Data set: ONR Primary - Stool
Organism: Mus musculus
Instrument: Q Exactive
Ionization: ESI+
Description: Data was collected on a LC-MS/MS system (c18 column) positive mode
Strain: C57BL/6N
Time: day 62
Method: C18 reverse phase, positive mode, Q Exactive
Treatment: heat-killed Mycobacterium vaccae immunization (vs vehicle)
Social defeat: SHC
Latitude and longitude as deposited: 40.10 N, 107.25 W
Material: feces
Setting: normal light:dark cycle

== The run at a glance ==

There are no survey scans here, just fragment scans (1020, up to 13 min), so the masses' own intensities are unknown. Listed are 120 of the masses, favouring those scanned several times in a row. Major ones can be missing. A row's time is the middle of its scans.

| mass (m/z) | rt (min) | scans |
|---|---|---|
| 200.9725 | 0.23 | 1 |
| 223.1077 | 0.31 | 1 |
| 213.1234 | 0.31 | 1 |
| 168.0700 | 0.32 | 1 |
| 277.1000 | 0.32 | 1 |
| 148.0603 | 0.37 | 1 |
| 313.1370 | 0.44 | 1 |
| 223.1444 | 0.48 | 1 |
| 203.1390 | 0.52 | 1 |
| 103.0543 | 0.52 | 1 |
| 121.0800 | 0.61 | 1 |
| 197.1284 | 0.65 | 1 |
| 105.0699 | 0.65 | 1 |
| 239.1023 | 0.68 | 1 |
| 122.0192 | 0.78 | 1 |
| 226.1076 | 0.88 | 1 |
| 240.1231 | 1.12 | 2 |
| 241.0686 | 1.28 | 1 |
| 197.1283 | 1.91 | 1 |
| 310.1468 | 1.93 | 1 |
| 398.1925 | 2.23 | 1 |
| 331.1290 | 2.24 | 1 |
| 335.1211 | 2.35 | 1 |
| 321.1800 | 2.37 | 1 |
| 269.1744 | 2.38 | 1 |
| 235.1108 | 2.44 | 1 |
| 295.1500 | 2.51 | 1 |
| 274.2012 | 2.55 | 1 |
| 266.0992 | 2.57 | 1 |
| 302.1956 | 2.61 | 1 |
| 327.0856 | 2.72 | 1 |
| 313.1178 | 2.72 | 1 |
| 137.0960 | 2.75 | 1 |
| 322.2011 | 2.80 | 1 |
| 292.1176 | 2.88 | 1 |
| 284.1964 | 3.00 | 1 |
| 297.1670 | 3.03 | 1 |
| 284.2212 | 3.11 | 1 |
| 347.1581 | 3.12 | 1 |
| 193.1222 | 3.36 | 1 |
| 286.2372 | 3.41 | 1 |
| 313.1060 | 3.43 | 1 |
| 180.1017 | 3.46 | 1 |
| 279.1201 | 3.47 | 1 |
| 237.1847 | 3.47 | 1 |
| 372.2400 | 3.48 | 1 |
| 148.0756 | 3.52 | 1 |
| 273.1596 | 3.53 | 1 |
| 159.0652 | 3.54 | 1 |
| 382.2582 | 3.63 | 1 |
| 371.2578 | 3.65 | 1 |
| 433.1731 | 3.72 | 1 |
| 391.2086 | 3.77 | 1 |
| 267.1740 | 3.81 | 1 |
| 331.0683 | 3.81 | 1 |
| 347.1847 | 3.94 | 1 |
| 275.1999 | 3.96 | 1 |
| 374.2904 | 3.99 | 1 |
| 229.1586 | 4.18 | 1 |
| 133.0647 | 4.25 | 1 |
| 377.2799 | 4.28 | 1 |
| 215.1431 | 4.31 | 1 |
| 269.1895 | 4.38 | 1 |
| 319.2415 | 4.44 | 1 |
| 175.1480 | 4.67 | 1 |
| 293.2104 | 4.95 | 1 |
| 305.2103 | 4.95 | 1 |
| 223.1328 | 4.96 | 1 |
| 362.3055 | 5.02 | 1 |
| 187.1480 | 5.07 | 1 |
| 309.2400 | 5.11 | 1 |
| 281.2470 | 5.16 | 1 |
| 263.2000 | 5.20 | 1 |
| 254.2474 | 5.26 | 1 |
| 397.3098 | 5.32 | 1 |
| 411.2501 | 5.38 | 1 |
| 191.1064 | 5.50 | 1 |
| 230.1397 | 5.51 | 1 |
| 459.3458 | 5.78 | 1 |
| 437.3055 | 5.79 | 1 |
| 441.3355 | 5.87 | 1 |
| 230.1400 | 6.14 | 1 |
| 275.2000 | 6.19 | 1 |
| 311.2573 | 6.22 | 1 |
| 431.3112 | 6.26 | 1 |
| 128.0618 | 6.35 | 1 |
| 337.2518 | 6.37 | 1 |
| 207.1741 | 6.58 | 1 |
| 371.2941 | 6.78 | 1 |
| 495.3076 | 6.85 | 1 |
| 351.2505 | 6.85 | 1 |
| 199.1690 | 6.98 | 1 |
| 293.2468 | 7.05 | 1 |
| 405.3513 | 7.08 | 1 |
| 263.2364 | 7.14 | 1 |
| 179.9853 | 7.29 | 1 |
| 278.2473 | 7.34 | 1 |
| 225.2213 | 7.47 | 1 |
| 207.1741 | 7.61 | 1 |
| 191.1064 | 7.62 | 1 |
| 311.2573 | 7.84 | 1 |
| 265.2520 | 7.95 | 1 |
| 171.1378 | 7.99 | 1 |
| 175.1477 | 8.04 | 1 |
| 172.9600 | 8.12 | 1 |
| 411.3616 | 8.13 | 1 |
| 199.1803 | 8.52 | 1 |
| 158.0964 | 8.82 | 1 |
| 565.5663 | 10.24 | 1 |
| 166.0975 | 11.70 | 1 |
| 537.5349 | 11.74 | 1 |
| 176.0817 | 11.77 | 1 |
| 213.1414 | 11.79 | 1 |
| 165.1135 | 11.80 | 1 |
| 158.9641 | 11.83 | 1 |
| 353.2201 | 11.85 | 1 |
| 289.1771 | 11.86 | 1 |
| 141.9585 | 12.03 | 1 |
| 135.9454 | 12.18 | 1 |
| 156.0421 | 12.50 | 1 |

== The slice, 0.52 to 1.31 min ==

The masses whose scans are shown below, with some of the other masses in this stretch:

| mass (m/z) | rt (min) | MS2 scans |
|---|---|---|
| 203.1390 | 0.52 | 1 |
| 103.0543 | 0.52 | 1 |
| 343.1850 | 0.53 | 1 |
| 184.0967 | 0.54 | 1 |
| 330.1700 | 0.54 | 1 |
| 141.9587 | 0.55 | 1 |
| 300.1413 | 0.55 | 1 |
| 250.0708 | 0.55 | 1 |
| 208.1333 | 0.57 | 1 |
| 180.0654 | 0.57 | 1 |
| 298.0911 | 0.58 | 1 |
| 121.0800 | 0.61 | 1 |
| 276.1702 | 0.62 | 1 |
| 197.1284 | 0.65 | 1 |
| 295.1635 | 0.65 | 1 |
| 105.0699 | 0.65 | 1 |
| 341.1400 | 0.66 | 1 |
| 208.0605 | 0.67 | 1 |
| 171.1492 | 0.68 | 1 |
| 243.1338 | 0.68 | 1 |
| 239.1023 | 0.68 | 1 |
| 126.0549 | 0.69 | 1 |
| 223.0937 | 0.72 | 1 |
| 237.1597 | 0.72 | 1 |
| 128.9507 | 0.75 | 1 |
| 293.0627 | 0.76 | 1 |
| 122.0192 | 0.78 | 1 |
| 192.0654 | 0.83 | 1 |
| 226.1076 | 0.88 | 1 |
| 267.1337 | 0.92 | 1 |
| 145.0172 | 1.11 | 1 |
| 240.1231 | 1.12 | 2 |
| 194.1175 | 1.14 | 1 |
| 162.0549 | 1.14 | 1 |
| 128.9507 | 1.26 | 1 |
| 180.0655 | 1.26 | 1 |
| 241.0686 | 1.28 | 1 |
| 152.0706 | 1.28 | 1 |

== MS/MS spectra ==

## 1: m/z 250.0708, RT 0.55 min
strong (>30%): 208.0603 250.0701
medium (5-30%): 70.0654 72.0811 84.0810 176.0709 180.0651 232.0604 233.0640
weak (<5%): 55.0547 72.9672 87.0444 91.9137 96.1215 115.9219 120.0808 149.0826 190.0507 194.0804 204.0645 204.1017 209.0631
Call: The ion is C12H12NO5+.
Fragment ions:
250.0701 = C12H12NO5+ precursor
232.0604 = C12H10NO4+ (loss of H2O)
208.0603 = C10H10NO4+ (loss of C2H2O)
180.0651 = C9H10NO3+ (loss of C3H2O2)
176.0709 = C10H10NO2+ (loss of C2H2O3)
70.0654 = C4H8N+

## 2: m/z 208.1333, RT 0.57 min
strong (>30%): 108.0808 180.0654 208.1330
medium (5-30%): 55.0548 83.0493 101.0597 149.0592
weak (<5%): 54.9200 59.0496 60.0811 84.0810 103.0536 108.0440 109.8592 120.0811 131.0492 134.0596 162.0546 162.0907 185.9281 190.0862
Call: The ion is C12H18NO2+.
Fragment ions:
208.1330 = C12H18NO2+ precursor
162.0907 = C10H12NO+ (loss of C2H6O)
149.0592 = C9H9O2+ (loss of C3H9N)
134.0596 = C8H8NO+ (loss of C4H10O)
108.0808 = C7H10N+
101.0597 = C5H9O2+
83.0493 = C5H7O+
55.0548 = C4H7+

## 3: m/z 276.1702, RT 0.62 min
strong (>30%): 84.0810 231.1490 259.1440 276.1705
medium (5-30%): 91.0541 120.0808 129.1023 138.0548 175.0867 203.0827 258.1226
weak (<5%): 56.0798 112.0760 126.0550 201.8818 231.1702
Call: The ion is C15H22N3O2+. Class: Carboxylic acids and derivatives.
Fragment ions:
276.1705 = C15H22N3O2+ precursor
259.1440 = C15H19N2O2+ (loss of NH3)
231.1490 = C14H19N2O+ (loss of CH3NO)
175.0867 = C10H11N2O+
138.0548 = C7H8NO2+
129.1023 = C6H13N2O+
126.0550 = C6H8NO2+
120.0808 = C8H10N+
112.0760 = C6H10NO+
91.0541 = C7H7+
84.0810 = C5H10N+
Possible structures for C15H21N3O2 [M+H]+ (probability):
3-(4-aminobutyl)-6-benzylpiperazine-2,5-dione, NCCCCC1NC(=O)C(Cc2ccccc2)NC1=O 0.41
something else 0.59

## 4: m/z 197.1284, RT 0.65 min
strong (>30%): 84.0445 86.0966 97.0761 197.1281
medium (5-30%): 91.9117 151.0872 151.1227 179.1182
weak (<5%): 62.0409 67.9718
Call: The ion is C10H17N2O2+. Class: Carboxylic acids and derivatives.
Fragment ions:
197.1281 = C10H17N2O2+ precursor
179.1182 = C10H15N2O+ (loss of H2O)
151.1227 = C9H15N2+ (loss of CH2O2)
151.0872 = C8H11N2O+ (loss of C2H6O)
97.0761 = C5H9N2+
86.0966 = C5H12N+
84.0445 = C4H6NO+

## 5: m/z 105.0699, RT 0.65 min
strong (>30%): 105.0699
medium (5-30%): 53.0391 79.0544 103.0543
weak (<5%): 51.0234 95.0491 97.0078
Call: The ion is C8H9+.
Fragment ions:
105.0699 = C8H9+ precursor
79.0544 = C6H7+ (loss of C2H2)
53.0391 = C4H5+ (loss of C4H4)

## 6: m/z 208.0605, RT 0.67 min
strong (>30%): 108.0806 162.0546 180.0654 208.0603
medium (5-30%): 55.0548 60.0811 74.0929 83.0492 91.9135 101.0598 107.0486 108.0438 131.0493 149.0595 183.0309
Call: The ion is C10H10NO4+.
Fragment ions:
208.0603 = C10H10NO4+ precursor
180.0654 = C9H10NO3+ (loss of CO)
162.0546 = C9H8NO2+ (loss of CH2O2)
149.0595 = C9H9O2+ (loss of CHNO2)
131.0493 = C9H7O+ (loss of CH3NO3)
108.0806 = C7H10N+ (loss of C3O4)
108.0438 = C6H6NO+
107.0486 = C7H7O+
83.0492 = C5H7O+
55.0548 = C4H7+

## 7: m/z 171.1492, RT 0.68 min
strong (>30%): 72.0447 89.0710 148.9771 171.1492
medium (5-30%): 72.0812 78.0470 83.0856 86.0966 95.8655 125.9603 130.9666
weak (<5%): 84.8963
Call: C9H19N2O+; most likely C9H18N2O as [M+H]+. No structure assigned.
Fragment ions:
171.1492 = C9H19N2O+ precursor
89.0710 = C3H9N2O+ (loss of C6H10)
86.0966 = C5H12N+ (loss of C4H7NO)
83.0856 = C6H11+ (loss of C3H8N2O)
72.0812 = C4H10N+ (loss of C5H9NO)
72.0447 = C3H6NO+ (loss of C6H13N)
Possible structures for C9H18N2O [M+H]+ (probability):
3-Cyclohexyl-1,1-dimethylurea, CN(C)C(=O)NC1CCCCC1 0.27
something else 0.73

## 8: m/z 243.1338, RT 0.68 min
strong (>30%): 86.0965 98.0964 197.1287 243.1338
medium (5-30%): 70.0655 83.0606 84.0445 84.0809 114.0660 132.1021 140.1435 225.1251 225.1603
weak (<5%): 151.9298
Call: The ion is C11H19N2O4+. Class: Carboxylic acids and derivatives.
Fragment ions:
243.1338 = C11H19N2O4+ precursor
197.1287 = C10H17N2O2+ (loss of CH2O2)
140.1435 = C9H18N+
132.1021 = C6H14NO2+
98.0964 = C6H12N+
86.0965 = C5H12N+
84.0809 = C5H10N+
84.0445 = C4H6NO+
83.0606 = C4H7N2+
70.0655 = C4H8N+

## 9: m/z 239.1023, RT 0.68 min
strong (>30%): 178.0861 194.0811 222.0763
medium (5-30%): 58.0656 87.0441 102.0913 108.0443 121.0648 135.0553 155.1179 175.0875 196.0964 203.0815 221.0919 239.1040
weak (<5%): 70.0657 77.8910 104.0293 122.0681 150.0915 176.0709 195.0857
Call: The ion is C11H15N2O4+.
Fragment ions:
239.1040 = C11H15N2O4+ precursor
222.0763 = C11H12NO4+ (loss of NH3)
221.0919 = C11H13N2O3+ (loss of H2O)
203.0815 = C11H11N2O2+ (loss of 2 H2O)
196.0964 = C10H14NO3+ (loss of HNCO)
194.0811 = C10H12NO3+ (loss of CH3NO)
178.0861 = C10H12NO2+ (loss of CH3NO2)
176.0709 = C10H10NO2+ (loss of CH5NO2)
175.0875 = C10H11N2O+ (loss of CH2O2 + H2O)
155.1179 = C8H15N2O+ (loss of C3O3)
150.0915 = C9H12NO+ (loss of C2H3NO3)
135.0553 = C7H7N2O+
121.0648 = C8H9O+
108.0443 = C6H6NO+
102.0913 = C5H12NO+
87.0441 = C4H7O2+
70.0657 = C4H8N+
58.0656 = C3H8N+
Possible structures for C11H14N2O4 [M+H]+ (probability):
Nc1ccc(O)c(C(=O)NCCCC(=O)O)c1 (in silico) 0.15
something else 0.85

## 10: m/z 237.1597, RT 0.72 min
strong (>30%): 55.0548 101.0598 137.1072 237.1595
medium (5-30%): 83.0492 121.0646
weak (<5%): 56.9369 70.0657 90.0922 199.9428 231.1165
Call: The ion is C13H21N2O2+.
Fragment ions:
237.1595 = C13H21N2O2+ precursor
137.1072 = C8H13N2+
121.0646 = C8H9O+
101.0598 = C5H9O2+
90.0922 = C4H12NO+
83.0492 = C5H7O+
70.0657 = C4H8N+
55.0548 = C4H7+

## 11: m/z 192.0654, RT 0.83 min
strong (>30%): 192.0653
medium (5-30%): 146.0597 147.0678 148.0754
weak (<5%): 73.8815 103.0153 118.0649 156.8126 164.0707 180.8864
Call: C10H10NO3+; most likely C10H9NO3 as [M+H]+. No structure assigned.
Fragment ions:
192.0653 = C10H10NO3+ precursor
164.0707 = C9H10NO2+ (loss of CO)
148.0754 = C9H10NO+ (loss of CO2)
147.0678 = C9H9NO+•
146.0597 = C9H8NO+ (loss of CH2O2)
118.0649 = C8H8N+ (loss of C2H2O3)

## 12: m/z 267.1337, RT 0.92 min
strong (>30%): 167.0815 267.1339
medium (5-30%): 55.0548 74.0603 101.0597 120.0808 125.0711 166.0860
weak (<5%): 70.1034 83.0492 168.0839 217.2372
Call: C13H19N2O4+; most likely C13H18N2O4 as [M+H]+. No structure assigned. Class: Carboxylic acids and derivatives.
Fragment ions:
267.1339 = C13H19N2O4+ precursor
167.0815 = C8H11N2O2+
166.0860 = C9H12NO2+
125.0711 = C6H9N2O+
120.0808 = C8H10N+
101.0597 = C5H9O2+
74.0603 = C3H8NO+
55.0548 = C4H7+

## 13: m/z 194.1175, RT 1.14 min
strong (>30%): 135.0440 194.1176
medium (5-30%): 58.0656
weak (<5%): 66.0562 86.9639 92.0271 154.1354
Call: C11H16NO2+; most likely C11H15NO2 as [M+H]+. No structure assigned.
Fragment ions:
194.1176 = C11H16NO2+ precursor
135.0440 = C8H7O2+ (loss of C3H9N)
58.0656 = C3H8N+
Possible structures for C11H15NO2 [M+H]+ (probability):
1,3-Benzodioxolylbutanamine, CCC(N)Cc1ccc2c(c1)OCO2 0.13
3-[[ethyl(methyl)amino]methyl]benzoic acid, CCN(C)Cc1cccc(C(=O)O)c1 0.05
CNC(C)Cc1cccc(C(=O)O)c1 (in silico) 0.04
something else 0.78

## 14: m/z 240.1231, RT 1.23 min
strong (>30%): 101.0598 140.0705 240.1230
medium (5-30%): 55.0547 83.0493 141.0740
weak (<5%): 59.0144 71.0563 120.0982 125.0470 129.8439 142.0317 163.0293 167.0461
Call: The ion is C12H18NO4+.
Fragment ions:
240.1230 = C12H18NO4+ precursor
140.0705 = C7H10NO2+
101.0598 = C5H9O2+
83.0493 = C5H7O+
55.0547 = C4H7+
Possible structures for C12H17NO4 [M+H]+ (probability):
CCc1c(O)c(=O)ccn1CCCCC(=O)O (in silico) 0.17
something else 0.83

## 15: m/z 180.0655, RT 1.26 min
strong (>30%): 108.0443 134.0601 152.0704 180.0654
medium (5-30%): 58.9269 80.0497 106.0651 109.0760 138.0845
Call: The ion is C9H10NO3+.
Fragment ions:
180.0654 = C9H10NO3+ precursor
152.0704 = C8H10NO2+ (loss of CO)
134.0601 = C8H8NO+ (loss of CH2O2)
108.0443 = C6H6NO+ (loss of C3H4O2)
106.0651 = C7H8N+ (loss of C2H2O3)
80.0497 = C5H6N+
Possible structures (probability):
2-[2-formyl-5-(hydroxymethyl)pyrrol-1-yl]propanoic acid, CC(C(=O)O)n1c(C=O)ccc1CO as [M+H-H2O]+ (in silico) 0.17
CC1C(=O)OCc2ccc(C=O)n21 as [M+H]+ 0.04
something else 0.79

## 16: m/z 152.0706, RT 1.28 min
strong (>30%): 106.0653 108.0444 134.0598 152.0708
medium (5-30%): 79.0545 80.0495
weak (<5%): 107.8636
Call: The ion is C8H10NO2+. May be an in-source fragment.
Fragment ions:
152.0708 = C8H10NO2+ precursor
134.0598 = C8H8NO+ (loss of H2O)
108.0444 = C6H6NO+ (loss of C2H4O)
106.0653 = C7H8N+ (loss of CH2O2)
80.0495 = C5H6N+ (loss of C3H4O2)
79.0545 = C6H7+ (loss of C2H3NO2)

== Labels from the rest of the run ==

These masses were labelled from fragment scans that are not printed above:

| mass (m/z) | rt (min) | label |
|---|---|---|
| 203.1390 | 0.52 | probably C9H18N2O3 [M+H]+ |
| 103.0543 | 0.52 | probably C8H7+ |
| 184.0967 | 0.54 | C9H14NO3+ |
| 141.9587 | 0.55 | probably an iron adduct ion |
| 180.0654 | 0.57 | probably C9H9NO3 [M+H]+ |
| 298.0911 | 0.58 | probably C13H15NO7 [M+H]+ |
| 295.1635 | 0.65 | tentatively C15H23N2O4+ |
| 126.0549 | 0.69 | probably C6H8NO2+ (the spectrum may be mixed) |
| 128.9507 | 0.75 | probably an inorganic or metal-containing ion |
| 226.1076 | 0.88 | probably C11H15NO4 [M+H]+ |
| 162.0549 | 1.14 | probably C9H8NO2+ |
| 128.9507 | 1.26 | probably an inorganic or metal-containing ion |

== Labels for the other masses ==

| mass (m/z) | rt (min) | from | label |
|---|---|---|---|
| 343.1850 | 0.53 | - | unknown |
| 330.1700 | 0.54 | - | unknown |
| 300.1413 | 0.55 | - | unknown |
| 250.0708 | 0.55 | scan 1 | C12H12NO5+ |
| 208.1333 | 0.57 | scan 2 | C12H18NO2+ |
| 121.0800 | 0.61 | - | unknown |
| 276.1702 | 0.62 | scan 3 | C15H22N3O2+ |
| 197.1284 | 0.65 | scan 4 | C10H17N2O2+ |
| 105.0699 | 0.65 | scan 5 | C8H9+ |
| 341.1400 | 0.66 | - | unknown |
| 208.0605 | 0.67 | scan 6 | C10H10NO4+ |
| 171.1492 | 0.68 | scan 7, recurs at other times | probably C9H18N2O [M+H]+ (perhaps background, or a peak's tail) |
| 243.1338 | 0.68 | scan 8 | C11H19N2O4+ |
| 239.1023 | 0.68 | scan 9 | C11H15N2O4+ |
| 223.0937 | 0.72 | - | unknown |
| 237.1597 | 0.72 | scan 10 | C13H21N2O2+ |
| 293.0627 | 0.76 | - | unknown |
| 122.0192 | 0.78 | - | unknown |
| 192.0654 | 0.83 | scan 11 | probably C10H9NO3 [M+H]+ |
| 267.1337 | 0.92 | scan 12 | probably C13H18N2O4 [M+H]+ |
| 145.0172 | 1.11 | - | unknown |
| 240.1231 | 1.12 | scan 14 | C12H18NO4+ |
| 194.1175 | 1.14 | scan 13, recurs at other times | probably C11H15NO2 [M+H]+ (perhaps background, or a peak's tail) |
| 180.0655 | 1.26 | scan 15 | C9H10NO3+ |
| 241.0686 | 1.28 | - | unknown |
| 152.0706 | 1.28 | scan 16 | C8H10NO2+ |